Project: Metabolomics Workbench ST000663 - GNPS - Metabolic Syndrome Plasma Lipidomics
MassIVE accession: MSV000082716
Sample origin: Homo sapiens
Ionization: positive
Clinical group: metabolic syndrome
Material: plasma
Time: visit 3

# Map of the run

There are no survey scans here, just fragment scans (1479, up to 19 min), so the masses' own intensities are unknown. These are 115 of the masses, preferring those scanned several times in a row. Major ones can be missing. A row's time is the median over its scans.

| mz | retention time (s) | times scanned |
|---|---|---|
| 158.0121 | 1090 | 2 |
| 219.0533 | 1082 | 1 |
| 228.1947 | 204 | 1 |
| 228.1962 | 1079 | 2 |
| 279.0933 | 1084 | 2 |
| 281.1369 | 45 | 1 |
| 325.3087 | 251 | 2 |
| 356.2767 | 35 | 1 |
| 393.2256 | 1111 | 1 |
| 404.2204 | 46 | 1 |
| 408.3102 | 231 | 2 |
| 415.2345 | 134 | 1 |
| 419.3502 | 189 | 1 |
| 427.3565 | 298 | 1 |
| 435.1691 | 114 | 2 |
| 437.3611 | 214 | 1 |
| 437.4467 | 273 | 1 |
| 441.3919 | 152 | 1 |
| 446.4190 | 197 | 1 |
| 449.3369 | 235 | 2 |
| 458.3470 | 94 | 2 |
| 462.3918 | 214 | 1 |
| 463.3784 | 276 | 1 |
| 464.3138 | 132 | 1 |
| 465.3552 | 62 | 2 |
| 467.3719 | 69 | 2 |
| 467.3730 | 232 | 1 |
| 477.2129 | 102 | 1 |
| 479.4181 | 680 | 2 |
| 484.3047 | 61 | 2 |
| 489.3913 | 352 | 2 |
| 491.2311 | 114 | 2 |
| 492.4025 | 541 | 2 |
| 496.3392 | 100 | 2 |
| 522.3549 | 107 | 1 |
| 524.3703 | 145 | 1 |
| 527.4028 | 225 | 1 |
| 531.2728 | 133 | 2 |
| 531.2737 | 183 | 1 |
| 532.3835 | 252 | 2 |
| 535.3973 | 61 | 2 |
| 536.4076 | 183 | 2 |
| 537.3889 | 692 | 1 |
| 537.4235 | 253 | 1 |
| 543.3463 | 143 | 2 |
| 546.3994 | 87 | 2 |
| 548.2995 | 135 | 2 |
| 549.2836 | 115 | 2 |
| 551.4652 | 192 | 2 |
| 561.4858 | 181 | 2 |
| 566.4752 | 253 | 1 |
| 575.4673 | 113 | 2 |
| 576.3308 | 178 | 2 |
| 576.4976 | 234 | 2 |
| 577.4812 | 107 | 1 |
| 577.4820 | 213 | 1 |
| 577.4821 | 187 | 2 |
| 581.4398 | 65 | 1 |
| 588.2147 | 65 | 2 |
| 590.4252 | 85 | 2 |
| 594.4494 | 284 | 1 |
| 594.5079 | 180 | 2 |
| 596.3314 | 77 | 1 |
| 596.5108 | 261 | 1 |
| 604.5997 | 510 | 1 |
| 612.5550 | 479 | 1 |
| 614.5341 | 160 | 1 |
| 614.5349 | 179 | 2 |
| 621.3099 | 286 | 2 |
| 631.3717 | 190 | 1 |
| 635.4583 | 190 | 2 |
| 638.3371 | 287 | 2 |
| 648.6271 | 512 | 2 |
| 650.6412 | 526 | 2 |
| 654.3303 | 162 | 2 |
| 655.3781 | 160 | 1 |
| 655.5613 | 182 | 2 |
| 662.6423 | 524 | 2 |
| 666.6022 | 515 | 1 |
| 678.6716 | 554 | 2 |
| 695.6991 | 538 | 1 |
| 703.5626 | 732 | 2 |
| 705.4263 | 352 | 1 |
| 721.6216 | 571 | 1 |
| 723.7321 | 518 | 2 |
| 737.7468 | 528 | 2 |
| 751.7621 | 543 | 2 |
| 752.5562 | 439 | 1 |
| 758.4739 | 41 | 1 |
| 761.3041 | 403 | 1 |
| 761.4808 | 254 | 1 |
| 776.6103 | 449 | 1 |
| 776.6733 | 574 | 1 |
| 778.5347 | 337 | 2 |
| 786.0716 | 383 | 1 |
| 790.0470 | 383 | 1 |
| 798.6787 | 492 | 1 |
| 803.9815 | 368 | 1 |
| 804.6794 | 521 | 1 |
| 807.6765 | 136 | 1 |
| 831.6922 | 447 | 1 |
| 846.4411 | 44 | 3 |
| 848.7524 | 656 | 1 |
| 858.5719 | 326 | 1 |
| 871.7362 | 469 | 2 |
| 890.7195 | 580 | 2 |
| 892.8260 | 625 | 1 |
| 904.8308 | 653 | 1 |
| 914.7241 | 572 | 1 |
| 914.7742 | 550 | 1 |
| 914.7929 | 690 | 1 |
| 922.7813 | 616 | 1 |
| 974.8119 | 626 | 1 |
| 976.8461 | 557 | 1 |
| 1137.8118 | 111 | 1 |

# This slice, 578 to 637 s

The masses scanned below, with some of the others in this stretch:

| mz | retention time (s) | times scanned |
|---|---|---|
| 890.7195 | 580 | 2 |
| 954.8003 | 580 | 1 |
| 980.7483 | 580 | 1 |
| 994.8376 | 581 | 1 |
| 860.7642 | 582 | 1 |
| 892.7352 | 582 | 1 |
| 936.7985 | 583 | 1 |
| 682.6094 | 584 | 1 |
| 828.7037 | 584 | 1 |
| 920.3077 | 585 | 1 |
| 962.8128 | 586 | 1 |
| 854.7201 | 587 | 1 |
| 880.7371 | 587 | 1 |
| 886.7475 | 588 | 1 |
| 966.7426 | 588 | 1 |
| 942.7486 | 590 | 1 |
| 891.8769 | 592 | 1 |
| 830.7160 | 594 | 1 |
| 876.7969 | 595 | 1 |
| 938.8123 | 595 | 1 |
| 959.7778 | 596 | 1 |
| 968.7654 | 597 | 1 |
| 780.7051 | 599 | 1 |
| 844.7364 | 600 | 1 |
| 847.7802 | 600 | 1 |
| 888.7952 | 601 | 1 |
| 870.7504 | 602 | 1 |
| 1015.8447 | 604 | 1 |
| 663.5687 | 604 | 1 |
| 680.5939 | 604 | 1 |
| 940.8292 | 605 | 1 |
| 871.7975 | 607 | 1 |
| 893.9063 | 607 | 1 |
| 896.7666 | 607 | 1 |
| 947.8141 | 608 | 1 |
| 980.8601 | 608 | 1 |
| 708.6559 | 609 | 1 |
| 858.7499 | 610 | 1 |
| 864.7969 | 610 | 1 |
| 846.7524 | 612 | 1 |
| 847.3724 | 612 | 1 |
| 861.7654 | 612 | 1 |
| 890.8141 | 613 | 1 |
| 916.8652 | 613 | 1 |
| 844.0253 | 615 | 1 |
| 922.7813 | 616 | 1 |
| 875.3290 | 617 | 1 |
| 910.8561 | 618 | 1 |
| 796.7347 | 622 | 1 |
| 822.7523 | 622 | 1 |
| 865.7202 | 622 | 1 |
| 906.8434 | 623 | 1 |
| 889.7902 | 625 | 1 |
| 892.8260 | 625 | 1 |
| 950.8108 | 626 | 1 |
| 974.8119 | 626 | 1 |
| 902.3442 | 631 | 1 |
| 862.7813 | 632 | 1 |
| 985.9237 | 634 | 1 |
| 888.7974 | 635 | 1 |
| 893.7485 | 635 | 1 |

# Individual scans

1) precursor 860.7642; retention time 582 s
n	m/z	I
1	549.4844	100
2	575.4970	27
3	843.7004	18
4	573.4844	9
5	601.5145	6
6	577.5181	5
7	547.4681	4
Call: Likely formula C54H98O6 ([M+NH4]+, ion C54H102NO6+). Estimated probability 0.95. Likely class: Glycerolipids.
Assigned peaks:
  601.5145 C39H69O4+
  577.5181 C37H69O4+
  573.4844 C37H65O4+
  549.4844 C35H65O4+
  547.4681 C35H63O4+

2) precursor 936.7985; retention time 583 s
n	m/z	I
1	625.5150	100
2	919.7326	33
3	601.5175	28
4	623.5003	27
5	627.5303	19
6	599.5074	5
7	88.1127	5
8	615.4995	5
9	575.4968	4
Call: [M+NH4]+ of TG 57:7, C60H102O6 (rule-based lipid annotation). Sum composition; the individual chains are not resolved.
Assigned peaks:
  627.5303 C41H71O4+
  625.5150 C41H69O4+
  623.5003 C41H67O4+
  615.4995 C39H67O5+
  601.5175 C39H69O4+
  88.1127 C5H14N+

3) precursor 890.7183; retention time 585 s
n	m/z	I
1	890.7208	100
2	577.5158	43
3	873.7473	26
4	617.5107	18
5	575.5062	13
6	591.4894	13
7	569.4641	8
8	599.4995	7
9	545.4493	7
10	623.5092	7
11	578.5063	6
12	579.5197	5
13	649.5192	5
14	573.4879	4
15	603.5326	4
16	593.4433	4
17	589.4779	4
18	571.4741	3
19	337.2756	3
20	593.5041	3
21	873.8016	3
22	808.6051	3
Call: The ion is C57H96NO6+. Estimated probability 0.96. Likely class: Glycerolipids.
Assigned peaks:
  890.7208 precursor
  649.5192 C43H69O4+
  623.5092 C37H69NO6+•
  617.5107 C39H69O5+
  603.5326 C39H71O4+
  599.4995 C39H67O4+
  591.4894 C36H65NO5+•
  578.5063 C40H66O2+•
  577.5158 C37H69O4+
  573.4879 C37H65O4+

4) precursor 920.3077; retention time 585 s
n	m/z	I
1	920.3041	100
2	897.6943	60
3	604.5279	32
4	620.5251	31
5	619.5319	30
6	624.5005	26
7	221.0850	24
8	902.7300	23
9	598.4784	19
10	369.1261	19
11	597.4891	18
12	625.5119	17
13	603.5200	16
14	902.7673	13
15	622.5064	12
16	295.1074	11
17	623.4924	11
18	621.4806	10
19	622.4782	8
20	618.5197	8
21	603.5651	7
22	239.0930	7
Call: Likely siloxane background ion. A better scan would help confirm this. Estimated probability 0.93.

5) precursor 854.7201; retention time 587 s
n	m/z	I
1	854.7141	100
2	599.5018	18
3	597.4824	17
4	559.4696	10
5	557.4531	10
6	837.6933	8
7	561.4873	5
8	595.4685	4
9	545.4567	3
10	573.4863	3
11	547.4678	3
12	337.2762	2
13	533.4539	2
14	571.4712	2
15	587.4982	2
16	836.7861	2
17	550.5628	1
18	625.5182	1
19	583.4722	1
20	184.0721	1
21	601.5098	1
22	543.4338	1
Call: Lipid: TG 51:6 (C54H92O6, [M+NH4]+).
Assigned peaks:
  854.7141 precursor
  837.6933 C54H93O6+ (loss of NH3)
  625.5182 C41H69O4+
  599.5018 C39H67O4+
  595.4685 C39H63O4+
  583.4722 C38H63O4+
  573.4863 C37H65O4+
  571.4712 C37H63O4+
  561.4873 C36H65O4+
  559.4696 C36H63O4+
  557.4531 C36H61O4+
  547.4678 C35H63O4+
  545.4567 C35H61O4+
  533.4539 C34H61O4+
  337.2762 C24H35N+•

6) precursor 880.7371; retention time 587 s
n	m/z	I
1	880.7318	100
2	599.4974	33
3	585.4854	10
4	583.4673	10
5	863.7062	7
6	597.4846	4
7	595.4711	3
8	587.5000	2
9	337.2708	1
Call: Level 3: TG 53:7 | C56H94O6 | [M+NH4]+.
Assigned peaks:
  880.7318 precursor
  863.7062 C56H95O6+ (loss of NH3)
  597.4846 C39H65O4+
  595.4711 C39H63O4+
  587.5000 C38H67O4+
  585.4854 C38H65O4+

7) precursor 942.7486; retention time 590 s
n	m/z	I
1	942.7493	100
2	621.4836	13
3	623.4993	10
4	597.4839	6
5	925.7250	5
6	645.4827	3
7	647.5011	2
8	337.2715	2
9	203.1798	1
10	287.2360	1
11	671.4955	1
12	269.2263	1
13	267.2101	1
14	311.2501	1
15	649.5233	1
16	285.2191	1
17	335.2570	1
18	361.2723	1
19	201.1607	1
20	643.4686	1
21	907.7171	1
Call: Lipid: TG 58:11 (C61H96O6, [M+NH4]+).
Assigned peaks:
  942.7493 precursor
  925.7250 C61H97O6+ (loss of NH3)
  907.7171 C61H95O5+ (loss of H2O + NH3)
  647.5011 C43H67O4+
  645.4827 C43H65O4+
  643.4686 C43H63O4+
  623.4993 C41H67O4+
  621.4836 C41H65O4+
  597.4839 C39H65O4+
  361.2723 C23H37O3+
  337.2715 C21H37O3+
  335.2570 C21H35O3+
  287.2360 C20H31O+
  285.2191 C20H29O+
  269.2263 C20H29+
  267.2101 C20H27+
  203.1798 C15H23+

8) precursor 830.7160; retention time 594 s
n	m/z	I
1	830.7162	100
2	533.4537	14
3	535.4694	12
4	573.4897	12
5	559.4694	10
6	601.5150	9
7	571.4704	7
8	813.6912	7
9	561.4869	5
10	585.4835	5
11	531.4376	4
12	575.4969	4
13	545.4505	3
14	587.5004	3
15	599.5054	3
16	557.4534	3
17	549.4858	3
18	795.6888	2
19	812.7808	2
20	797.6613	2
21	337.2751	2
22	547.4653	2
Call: Level 3: TG 49:4 | C52H92O6 | [M+NH4]+.
Assigned peaks:
  830.7162 precursor
  813.6912 C52H93O6+ (loss of NH3)
  795.6888 C52H91O5+ (loss of H2O + NH3)
  601.5150 C39H69O4+
  599.5054 C39H67O4+
  587.5004 C38H67O4+
  585.4835 C38H65O4+
  573.4897 C37H65O4+
  571.4704 C37H63O4+
  561.4869 C36H65O4+
  559.4694 C36H63O4+
  557.4534 C36H61O4+
  549.4858 C35H65O4+
  535.4694 C34H63O4+
  533.4537 C34H61O4+
  531.4376 C34H59O4+
  337.2751 C21H37O3+

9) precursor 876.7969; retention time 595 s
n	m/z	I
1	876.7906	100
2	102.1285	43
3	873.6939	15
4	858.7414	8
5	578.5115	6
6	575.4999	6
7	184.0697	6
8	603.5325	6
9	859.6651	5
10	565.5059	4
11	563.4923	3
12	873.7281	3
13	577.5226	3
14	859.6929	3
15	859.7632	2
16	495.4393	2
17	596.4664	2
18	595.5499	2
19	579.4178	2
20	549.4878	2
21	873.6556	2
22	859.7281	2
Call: The ion is C55H106NO6+. Estimated probability 0.98. Likely class: Glycerolipids.
Assigned peaks:
  876.7906 precursor
  603.5325 C39H71O4+
  578.5115 C36H68NO4+
  577.5226 C37H69O4+
  575.4999 C37H67O4+
  549.4878 C35H65O4+
  495.4393 C31H59O4+

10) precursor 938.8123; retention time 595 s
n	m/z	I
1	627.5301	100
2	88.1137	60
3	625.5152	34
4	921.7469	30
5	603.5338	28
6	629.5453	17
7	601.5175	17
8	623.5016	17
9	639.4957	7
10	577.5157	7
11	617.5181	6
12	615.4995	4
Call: The ion is C60H108NO6+. Estimated probability 0.98. Likely class: Glycerolipids.
Assigned peaks:
  639.4957 C41H67O5+
  629.5453 C41H73O4+
  627.5301 C41H71O4+
  625.5152 C41H69O4+
  623.5016 C41H67O4+
  615.4995 C39H67O5+
  603.5338 C39H71O4+
  601.5175 C39H69O4+
  577.5157 C37H69O4+

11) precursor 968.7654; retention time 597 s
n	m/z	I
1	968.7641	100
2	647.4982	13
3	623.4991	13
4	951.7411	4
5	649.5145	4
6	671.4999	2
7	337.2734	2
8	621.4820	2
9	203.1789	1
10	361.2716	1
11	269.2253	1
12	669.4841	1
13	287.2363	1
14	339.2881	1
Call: triacylglycerol; TG 60:12; C63H98O6; [M+NH4]+. Sum composition; the individual chains are not resolved.
Assigned peaks:
  968.7641 precursor
  951.7411 C63H99O6+ (loss of NH3)
  671.4999 C45H67O4+
  669.4841 C45H65O4+
  649.5145 C43H69O4+
  623.4991 C41H67O4+
  361.2716 C23H37O3+
  339.2881 C21H39O3+
  337.2734 C21H37O3+
  287.2363 C20H31O+
  269.2253 C20H29+
  203.1789 C15H23+

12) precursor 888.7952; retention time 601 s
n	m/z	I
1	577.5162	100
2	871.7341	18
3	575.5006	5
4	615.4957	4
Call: Likely formula C56H102O6 ([M+NH4]+, ion C56H106NO6+). Estimated probability 0.91.
Assigned peaks:
  577.5162 C37H69O4+
  575.5006 C37H67O4+

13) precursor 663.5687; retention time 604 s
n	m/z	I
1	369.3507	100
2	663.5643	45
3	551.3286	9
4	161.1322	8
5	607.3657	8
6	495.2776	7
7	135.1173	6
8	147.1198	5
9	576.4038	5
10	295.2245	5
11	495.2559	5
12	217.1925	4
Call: The ion is C45H75O3+. Another ion of the same compound would help confirm this. Estimated probability 0.95.
Assigned peaks:
  663.5643 precursor
  369.3507 C27H45+
  295.2245 C18H31O3+
  161.1322 C12H17+
  135.1173 C10H15+

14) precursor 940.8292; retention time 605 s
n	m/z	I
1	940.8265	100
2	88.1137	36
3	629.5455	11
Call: The ion is C60H110NO6+. A better scan would help confirm this.

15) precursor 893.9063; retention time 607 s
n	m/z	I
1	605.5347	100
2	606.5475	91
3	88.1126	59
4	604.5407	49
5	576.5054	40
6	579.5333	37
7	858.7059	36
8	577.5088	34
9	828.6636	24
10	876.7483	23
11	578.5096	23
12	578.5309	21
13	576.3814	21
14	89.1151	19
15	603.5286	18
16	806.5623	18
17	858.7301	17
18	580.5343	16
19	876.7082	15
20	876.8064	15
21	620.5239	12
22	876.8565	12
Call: By mass alone: 88.1126 C5H14N+.

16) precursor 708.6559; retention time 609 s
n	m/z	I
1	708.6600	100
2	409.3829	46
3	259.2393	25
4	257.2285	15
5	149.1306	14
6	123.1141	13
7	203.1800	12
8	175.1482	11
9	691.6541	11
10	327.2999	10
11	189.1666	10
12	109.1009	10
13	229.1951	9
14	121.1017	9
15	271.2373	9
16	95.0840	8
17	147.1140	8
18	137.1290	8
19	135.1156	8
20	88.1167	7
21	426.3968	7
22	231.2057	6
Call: By mass alone: 121.1017 C9H13+, 109.1009 C8H13+.

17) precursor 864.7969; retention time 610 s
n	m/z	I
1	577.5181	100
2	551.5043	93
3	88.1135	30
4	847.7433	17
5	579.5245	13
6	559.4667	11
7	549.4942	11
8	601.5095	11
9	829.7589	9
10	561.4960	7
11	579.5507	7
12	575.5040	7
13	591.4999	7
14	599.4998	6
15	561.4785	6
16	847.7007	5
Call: The ion is C54H106NO6+. Estimated probability 1.00. Likely class: Glycerolipids.
Assigned peaks:
  829.7589 C54H101O5+ (loss of H2O + NH3)
  577.5181 C37H69O4+
  551.5043 C35H67O4+

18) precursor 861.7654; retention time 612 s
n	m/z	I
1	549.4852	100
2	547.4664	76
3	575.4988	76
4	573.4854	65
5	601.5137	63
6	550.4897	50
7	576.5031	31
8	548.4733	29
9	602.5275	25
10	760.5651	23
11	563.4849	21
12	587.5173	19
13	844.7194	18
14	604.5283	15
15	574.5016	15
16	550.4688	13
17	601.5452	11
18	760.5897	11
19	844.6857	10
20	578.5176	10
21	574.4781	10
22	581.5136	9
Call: Tentative composition C53H101N2O6+. Another ion of the same compound would help confirm this. Estimated probability 0.76.
Assigned peaks:
  604.5283 C38H70NO4+
  602.5275 C39H70O4+•
  601.5452 C39H71NO3+•
  601.5137 C34H69N2O6+
  587.5173 C37H67N2O3+
  581.5136 C36H69O5+
  578.5176 C36H68NO4+
  574.5016 C33H68NO6+
  550.4688 C33H62N2O4+•
  547.4664 C30H63N2O6+

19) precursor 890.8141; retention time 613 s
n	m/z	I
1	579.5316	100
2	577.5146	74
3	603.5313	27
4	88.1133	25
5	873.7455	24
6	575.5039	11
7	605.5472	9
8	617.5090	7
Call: The ion is C56H108NO6+. Estimated probability 0.98. Likely class: Glycerolipids.
Assigned peaks:
  605.5472 C39H73O4+
  603.5313 C39H71O4+
  579.5316 C37H71O4+
  577.5146 C37H69O4+
  575.5039 C37H67O4+

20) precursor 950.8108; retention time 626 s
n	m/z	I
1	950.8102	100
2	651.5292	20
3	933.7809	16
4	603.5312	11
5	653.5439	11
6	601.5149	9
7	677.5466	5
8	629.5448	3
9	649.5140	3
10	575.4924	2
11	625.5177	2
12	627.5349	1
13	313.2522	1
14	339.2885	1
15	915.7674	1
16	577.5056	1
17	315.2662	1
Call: The ion is C61H108NO6+.

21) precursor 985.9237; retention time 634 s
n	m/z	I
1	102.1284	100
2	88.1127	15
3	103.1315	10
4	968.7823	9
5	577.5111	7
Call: By mass alone: 102.1284 C6H16N+, 88.1127 C5H14N+.

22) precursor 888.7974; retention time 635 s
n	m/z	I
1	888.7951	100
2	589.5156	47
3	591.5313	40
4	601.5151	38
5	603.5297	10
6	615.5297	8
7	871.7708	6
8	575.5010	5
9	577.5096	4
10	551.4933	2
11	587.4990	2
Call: [M+NH4]+ of TG 53:3, C56H102O6 (rule-based lipid annotation).
Assigned peaks:
  888.7951 precursor
  871.7708 C56H103O6+ (loss of NH3)
  601.5151 C39H69O4+
  591.5313 C38H71O4+
  589.5156 C38H69O4+
  587.4990 C38H67O4+
  575.5010 C37H67O4+

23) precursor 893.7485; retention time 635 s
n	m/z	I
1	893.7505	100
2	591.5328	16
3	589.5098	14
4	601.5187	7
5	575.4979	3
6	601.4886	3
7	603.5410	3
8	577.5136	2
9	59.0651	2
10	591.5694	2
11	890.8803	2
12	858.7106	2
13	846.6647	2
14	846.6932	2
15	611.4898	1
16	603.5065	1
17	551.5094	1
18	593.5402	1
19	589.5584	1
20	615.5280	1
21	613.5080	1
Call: Comes out with scan 22, and together they fit one molecule, C56H102O6, as [M+NH4]+ there and [M+Na]+ here. So this ion is probably C56H102NaO6+.
Assigned peaks:
  893.7505 precursor
  615.5280 C38H72NaO4+
  603.5065 C40H68NaO2+
  589.5584 C39H73O3+
  577.5136 C35H70NaO4+
  575.4979 C35H68NaO4+

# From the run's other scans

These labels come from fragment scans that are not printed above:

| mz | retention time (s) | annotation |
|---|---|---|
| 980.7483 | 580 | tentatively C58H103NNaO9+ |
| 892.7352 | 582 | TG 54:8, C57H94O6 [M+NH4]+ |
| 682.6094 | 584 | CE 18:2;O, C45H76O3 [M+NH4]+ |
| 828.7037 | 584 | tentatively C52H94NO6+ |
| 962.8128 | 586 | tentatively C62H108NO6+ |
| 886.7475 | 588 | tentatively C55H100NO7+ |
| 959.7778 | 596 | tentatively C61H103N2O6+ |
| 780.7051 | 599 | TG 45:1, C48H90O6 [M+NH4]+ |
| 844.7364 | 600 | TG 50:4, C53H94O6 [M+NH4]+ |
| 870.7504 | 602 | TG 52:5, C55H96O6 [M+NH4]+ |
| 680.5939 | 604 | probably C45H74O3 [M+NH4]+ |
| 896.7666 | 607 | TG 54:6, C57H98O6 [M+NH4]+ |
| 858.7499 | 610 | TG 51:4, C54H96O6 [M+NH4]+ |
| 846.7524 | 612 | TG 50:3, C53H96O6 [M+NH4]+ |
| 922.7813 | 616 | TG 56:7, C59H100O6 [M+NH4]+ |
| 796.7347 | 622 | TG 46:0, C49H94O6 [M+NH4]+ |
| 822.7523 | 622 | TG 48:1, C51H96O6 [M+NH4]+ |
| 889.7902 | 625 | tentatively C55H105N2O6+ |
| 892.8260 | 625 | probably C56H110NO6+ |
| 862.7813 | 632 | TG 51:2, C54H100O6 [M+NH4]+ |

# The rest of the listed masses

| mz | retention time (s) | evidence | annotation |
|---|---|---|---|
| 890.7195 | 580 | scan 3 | C57H96NO6+ |
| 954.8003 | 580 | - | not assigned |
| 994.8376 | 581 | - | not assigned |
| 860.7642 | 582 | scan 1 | probably C54H98O6 [M+NH4]+ |
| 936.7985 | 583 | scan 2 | TG 57:7, C60H102O6 [M+NH4]+ |
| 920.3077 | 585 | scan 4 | probably a siloxane background ion |
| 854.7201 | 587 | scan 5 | TG 51:6, C54H92O6 [M+NH4]+ |
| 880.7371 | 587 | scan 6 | TG 53:7, C56H94O6 [M+NH4]+ |
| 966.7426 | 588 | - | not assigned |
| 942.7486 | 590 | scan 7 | TG 58:11, C61H96O6 [M+NH4]+ |
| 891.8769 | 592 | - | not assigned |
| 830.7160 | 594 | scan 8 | TG 49:4, C52H92O6 [M+NH4]+ |
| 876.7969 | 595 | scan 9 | C55H106NO6+ |
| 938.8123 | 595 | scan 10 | C60H108NO6+ |
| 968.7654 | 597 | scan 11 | TG 60:12, C63H98O6 [M+NH4]+ |
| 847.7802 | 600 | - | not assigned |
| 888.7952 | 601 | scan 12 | probably C56H102O6 [M+NH4]+ |
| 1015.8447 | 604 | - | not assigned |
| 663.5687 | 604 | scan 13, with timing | probably [M+H]+ of the molecule that gives 680.5939 (C45H74O3) |
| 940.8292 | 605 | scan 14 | probably C60H110NO6+ |
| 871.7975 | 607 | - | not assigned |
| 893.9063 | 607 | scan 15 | not assigned |
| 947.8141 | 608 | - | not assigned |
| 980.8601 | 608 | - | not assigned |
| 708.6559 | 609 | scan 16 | not assigned |
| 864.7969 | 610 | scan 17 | C54H106NO6+ |
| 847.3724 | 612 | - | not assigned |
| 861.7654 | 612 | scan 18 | tentatively C53H101N2O6+ |
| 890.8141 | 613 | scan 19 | C56H108NO6+ |
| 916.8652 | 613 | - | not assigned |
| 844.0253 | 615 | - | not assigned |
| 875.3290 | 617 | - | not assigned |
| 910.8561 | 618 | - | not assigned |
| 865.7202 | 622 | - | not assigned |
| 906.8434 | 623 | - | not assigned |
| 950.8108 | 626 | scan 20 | probably C61H108NO6+ |
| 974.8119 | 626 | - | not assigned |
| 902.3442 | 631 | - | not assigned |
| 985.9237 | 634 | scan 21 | not assigned |
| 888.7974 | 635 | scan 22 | TG 53:3, C56H102O6 [M+NH4]+ |
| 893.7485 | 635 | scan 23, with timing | probably [M+Na]+ of the molecule that gives 888.7974 (TG 53:3) |

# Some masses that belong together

- At 604 s, 2 masses probably come from one molecule, C45H74O3: 680.5939 [M+NH4]+ and 663.5687 [M+H]+.
- At 635 s, 2 masses probably come from one molecule, TG 53:3 (C56H102O6): 888.7974 [M+NH4]+ and 893.7485 [M+Na]+.